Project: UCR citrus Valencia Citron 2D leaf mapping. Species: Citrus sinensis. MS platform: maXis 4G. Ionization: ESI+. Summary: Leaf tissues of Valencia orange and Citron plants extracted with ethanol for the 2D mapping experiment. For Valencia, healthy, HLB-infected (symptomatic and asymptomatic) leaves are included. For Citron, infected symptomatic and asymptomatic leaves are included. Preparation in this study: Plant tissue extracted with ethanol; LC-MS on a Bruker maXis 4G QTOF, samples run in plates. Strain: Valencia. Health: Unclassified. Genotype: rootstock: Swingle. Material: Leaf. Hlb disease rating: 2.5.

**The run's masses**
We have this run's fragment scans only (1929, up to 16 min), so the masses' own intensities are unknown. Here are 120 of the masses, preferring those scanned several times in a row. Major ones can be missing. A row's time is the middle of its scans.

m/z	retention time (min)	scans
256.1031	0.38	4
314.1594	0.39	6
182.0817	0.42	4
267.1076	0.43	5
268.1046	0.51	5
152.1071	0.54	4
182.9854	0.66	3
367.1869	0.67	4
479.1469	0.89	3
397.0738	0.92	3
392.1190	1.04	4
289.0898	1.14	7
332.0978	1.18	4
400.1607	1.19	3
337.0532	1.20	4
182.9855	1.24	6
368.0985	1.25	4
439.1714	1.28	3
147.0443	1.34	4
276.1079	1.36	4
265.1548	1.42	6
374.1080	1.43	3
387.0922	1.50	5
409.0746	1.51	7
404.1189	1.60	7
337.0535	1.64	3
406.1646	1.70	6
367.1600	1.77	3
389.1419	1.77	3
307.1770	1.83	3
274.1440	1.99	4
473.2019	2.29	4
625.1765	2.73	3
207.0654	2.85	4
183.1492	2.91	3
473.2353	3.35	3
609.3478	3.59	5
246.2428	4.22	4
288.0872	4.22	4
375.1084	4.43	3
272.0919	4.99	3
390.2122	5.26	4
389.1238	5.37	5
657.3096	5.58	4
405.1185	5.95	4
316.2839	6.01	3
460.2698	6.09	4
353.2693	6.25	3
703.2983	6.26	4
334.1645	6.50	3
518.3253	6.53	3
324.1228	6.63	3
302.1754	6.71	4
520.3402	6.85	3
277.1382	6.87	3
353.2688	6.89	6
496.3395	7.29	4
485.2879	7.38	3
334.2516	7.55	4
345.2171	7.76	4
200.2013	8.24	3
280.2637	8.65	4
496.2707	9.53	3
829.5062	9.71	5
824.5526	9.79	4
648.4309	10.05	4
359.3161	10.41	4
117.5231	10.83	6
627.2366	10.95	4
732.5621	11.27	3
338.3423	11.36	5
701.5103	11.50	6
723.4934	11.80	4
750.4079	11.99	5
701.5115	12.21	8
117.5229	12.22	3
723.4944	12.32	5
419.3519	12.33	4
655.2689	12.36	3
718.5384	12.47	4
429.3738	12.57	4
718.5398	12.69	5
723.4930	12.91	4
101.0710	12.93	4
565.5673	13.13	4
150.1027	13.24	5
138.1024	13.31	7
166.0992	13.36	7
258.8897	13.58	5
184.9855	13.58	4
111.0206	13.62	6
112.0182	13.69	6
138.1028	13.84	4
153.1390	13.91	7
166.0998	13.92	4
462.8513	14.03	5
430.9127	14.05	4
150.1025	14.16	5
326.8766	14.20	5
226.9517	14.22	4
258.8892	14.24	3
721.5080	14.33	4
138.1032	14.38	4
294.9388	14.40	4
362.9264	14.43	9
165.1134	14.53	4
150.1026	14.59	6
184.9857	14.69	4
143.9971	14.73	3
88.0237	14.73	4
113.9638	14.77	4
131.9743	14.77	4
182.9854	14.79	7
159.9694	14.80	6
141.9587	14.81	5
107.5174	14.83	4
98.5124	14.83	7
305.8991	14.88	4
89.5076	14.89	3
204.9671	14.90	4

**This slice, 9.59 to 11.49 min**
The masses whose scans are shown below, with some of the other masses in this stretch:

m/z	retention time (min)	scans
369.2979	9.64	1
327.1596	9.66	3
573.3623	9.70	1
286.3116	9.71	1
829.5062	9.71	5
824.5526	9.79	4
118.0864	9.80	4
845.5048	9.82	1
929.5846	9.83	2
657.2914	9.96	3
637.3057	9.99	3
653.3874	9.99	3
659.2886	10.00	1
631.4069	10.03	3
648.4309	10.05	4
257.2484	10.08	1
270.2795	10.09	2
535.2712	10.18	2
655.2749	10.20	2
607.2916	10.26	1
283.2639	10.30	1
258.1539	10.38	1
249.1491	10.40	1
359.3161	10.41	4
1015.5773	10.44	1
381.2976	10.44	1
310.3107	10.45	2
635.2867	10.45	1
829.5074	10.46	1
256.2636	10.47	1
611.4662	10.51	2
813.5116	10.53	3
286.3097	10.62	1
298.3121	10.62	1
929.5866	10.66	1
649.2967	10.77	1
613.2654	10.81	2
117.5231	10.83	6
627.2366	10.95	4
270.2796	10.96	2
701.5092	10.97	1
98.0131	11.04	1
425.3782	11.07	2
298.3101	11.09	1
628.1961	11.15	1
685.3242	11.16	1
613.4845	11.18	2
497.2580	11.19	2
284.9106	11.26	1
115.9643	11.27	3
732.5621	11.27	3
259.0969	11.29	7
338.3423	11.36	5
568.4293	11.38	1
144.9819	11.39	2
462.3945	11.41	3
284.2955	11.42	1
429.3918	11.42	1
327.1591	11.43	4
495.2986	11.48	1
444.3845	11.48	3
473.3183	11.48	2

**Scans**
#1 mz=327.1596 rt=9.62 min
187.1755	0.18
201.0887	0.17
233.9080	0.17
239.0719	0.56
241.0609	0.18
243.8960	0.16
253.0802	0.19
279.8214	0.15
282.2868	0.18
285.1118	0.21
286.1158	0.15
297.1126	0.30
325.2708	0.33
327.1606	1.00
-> Precursor loses C3H6 to 285.1118. Ion formula C20H23O4+; adduct and structure open. Much of the strong signal is not assigned to this ion.

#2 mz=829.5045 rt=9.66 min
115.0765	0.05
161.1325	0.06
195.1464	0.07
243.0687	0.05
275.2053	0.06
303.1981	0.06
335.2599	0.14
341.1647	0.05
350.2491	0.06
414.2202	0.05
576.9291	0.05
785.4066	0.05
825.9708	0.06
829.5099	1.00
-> Small ions: 161.1325 C12H17+. No formula scored well. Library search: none.

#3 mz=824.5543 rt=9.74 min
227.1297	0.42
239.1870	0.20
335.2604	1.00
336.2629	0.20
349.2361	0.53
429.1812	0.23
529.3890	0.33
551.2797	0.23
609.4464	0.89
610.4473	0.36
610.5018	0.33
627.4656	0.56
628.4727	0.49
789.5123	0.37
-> No formula scored well. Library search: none.

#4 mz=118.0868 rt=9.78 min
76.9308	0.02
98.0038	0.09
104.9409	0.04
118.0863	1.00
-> Ion formula probably C5H12NO2+. A better scan would help confirm this.

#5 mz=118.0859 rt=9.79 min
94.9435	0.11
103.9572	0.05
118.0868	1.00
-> Ion formula probably C5H12NO2+.

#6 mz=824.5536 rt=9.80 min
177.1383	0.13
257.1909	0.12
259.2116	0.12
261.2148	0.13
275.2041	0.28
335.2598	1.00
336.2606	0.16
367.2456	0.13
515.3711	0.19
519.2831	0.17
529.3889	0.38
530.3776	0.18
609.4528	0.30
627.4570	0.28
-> No formula scored well. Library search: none.

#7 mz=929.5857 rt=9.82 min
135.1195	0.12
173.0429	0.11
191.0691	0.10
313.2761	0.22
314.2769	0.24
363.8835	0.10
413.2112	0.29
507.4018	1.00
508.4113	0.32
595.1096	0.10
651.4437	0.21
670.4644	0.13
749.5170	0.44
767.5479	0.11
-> No formula scored well. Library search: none.

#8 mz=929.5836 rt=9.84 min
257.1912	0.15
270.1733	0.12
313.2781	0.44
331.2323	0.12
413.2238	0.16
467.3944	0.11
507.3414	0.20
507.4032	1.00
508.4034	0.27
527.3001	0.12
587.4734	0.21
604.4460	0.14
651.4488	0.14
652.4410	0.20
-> No formula scored well. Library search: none.

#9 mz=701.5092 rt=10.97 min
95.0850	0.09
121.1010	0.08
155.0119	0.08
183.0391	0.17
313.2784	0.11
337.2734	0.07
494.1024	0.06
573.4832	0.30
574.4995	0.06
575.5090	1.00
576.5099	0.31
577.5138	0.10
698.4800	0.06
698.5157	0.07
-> Small ions: 121.1010 C9H13+, 95.0850 C7H11+. No formula scored well. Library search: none.

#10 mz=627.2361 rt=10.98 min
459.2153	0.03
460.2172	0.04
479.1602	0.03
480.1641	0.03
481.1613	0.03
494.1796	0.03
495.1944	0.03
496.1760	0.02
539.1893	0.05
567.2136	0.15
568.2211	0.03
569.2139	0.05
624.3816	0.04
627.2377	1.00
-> Precursor loses C2H4O2 to 567.2136, C5H8O4 to 495.1944. No formula scored well. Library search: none.

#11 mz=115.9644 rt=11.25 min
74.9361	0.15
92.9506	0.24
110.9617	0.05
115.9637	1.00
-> Likely inorganic or metal-containing ion.

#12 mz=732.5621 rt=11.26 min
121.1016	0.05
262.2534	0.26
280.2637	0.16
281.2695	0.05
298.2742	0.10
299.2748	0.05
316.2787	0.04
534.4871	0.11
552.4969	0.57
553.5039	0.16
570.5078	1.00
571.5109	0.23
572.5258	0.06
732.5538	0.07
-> Fragment formulas: 572.5258 C34H70NO5+, 570.5078 C34H68NO5+, 534.4871 C34H64NO3+, 298.2742 C18H36NO2+, 280.2637 C18H34NO+, 262.2534 C18H32N+. Ion C40H78NO10+, likely [M+H]+ of C40H77NO10; structure open.

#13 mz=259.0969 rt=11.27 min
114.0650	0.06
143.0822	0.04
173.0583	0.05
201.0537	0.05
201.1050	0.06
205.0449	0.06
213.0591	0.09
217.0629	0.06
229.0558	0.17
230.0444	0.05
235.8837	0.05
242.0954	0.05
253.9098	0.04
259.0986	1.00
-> No formula scored well. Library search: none.

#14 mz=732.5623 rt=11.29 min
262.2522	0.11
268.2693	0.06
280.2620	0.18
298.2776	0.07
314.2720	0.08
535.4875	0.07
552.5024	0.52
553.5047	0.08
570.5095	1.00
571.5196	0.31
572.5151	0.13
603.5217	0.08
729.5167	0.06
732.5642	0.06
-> Ion C40H78NO10+, likely [M+H]+ of C40H77NO10; structure open. Class: Sphingolipids.

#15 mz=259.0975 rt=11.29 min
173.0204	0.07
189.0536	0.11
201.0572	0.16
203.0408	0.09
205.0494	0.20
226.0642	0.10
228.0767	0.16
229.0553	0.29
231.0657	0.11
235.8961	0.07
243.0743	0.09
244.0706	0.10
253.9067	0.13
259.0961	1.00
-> Precursor loses C2H4 to 231.0657. Ion formula C15H15O4+; adduct and structure open. A better scan would help confirm this.

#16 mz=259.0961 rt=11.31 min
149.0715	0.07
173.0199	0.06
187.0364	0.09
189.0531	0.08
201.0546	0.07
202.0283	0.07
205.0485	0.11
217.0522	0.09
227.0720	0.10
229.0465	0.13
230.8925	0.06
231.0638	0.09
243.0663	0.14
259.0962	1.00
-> Ion formula probably C15H15O4+.

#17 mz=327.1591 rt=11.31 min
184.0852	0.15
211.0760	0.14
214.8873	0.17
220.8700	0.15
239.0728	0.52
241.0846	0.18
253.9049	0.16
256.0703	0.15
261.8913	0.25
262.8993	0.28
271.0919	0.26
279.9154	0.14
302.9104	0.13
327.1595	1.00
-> Ion formula probably C20H23O4+. Much of the strong signal is not assigned to this ion.

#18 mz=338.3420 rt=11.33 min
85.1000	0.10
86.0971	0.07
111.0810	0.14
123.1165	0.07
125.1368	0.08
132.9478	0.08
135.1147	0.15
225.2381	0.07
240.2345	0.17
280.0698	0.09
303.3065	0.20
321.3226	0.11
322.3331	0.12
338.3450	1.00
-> Small ions: 123.1165 C9H15+, 111.0810 C7H11O+, 86.0971 C5H12N+. Possible markers: 86.0971 (leucine or isoleucine immonium). No formula scored well. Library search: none.

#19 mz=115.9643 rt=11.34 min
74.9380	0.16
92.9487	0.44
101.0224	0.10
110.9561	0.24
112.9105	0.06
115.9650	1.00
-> Likely inorganic or metal-containing ion.

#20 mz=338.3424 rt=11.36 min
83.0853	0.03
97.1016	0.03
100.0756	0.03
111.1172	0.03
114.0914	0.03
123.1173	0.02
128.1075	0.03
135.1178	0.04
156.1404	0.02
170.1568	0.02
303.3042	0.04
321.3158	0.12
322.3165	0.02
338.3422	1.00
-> Precursor loses NH3 to 321.3158. Assigned ions: 321.3158 C22H41O+, 303.3042 C22H39+. A weak lead: FA 22:1 amide, C22H43NO, [M+H]+.

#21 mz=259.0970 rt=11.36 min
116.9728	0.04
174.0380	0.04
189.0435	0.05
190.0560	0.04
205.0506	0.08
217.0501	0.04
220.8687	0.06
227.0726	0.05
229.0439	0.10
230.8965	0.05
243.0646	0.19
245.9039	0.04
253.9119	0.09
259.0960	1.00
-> Precursor loses C3H6 to 217.0501. Assigned ions: 243.0646 C14H11O4+, 217.0501 C12H9O4+, 205.0506 C11H9O4+. Ion formula probably C15H15O4+.

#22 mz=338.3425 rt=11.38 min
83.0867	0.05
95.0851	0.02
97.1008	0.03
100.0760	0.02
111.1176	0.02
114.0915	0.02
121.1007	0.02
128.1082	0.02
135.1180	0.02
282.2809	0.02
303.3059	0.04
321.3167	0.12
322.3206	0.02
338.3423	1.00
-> Precursor loses NH3 to 321.3167, H2O + NH3 to 303.3059, C4H8 to 282.2809. A weak lead: FA 22:1 amide, C22H43NO, [M+H]+.

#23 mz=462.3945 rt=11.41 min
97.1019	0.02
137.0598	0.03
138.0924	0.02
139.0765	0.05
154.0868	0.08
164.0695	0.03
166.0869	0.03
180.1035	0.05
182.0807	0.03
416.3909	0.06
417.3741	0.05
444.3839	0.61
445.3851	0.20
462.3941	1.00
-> Precursor loses H2O to 444.3839. Ion formula probably C29H52NO3+. A better scan would help confirm this.

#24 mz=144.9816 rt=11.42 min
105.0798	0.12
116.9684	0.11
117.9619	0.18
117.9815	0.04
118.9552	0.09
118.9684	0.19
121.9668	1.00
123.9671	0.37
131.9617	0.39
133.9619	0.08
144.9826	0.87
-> Likely inorganic or metal-containing ion.

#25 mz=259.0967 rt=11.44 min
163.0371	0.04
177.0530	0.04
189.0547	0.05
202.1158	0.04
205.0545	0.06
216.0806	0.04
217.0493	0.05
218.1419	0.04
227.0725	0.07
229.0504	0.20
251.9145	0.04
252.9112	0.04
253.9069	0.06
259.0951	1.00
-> Precursor loses C3H6 to 217.0493. No formula scored well. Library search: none.

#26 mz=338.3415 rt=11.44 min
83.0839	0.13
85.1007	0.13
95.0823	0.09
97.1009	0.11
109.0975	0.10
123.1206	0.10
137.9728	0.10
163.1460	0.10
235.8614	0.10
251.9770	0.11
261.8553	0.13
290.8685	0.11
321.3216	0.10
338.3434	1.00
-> Ion formula C22H44NO+; adduct and structure open. A better scan would help confirm this.

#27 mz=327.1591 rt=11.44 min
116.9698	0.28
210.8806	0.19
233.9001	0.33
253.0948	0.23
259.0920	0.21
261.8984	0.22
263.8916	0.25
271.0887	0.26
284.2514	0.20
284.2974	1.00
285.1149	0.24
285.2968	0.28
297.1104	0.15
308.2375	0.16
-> Ion formula probably C20H23O4+. A better scan would help confirm this. Much of the strong signal is not assigned to this ion.

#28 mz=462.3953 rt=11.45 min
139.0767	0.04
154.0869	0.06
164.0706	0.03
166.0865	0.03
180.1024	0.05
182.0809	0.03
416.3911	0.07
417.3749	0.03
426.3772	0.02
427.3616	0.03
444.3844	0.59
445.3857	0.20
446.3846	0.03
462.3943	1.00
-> Ion formula C29H52NO3+; adduct and structure open.

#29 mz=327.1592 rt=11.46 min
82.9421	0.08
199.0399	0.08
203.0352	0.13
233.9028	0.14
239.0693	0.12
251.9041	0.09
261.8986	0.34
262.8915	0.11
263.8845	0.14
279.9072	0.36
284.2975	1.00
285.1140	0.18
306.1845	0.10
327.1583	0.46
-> Fragments: 285.1140 C17H17O4+, 203.0352 C11H7O4+, 199.0399 C12H7O3+. Ion formula probably C20H23O4+. Much of the strong signal is not assigned to this ion.

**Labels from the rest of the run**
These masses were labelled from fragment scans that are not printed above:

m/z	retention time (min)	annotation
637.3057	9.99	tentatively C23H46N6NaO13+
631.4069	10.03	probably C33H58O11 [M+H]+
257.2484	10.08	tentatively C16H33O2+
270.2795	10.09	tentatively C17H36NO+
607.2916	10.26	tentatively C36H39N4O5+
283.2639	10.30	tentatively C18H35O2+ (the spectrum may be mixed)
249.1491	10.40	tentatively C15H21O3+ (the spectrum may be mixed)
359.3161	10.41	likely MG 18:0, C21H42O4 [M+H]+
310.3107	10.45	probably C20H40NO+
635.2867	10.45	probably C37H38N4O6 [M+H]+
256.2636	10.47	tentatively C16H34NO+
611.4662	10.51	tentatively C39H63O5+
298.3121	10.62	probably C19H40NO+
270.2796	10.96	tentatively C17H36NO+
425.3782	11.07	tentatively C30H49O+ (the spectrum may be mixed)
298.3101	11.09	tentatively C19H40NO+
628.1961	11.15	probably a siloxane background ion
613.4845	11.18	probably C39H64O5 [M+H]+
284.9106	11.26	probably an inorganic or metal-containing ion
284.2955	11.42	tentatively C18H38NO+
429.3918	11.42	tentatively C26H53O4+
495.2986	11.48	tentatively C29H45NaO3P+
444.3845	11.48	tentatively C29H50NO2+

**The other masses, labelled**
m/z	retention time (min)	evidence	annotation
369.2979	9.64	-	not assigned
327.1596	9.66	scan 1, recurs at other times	probably C20H23O4+ (the spectrum may be mixed) (perhaps background, or a peak's tail)
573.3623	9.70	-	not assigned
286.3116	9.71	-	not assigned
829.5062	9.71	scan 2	not assigned
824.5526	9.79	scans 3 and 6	not assigned
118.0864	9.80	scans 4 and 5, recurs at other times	tentatively C5H12NO2+ (perhaps background, or a peak's tail)
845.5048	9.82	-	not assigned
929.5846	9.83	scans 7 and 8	not assigned
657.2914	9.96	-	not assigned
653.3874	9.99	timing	probably [M+Na]+ of the molecule that gives 631.4069 (C33H58O11)
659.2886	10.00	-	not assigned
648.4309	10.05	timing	probably [M+NH4]+ of the molecule that gives 631.4069 (C33H58O11)
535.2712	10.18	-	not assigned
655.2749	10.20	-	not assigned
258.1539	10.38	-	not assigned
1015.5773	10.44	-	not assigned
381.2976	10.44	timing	probably [M+Na]+ of the molecule that gives 359.3161 (likely MG 18:0)
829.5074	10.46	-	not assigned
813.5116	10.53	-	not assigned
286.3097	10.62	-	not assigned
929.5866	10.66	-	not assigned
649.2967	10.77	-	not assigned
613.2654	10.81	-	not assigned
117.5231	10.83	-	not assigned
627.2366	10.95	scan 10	not assigned
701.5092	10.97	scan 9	not assigned
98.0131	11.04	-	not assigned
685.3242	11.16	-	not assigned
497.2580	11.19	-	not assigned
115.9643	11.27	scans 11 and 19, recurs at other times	probably an inorganic or metal-containing ion (perhaps background, or a peak's tail)
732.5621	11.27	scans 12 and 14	probably C40H77NO10 [M+H]+
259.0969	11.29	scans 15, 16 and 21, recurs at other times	probably C15H15O4+ (perhaps background, or a peak's tail)
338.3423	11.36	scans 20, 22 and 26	tentatively FA 22:1 amide, C22H43NO [M+H]+, usually a lab contaminant
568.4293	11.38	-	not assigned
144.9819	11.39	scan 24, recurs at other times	probably an inorganic or metal-containing ion (perhaps background, or a peak's tail)
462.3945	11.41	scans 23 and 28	tentatively C29H52NO3+
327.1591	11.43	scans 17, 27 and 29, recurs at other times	tentatively C20H23O4+ (the spectrum may be mixed) (perhaps background, or a peak's tail)
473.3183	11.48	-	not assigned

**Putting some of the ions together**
- At 10.03 min, 3 masses probably come from one molecule, C33H58O11: 631.4069 [M+H]+, 653.3874 [M+Na]+ and 648.4309 [M+NH4]+.
- At 10.41 min, 2 masses probably come from one molecule, likely MG 18:0 (C21H42O4): 359.3161 [M+H]+ and 381.2976 [M+Na]+.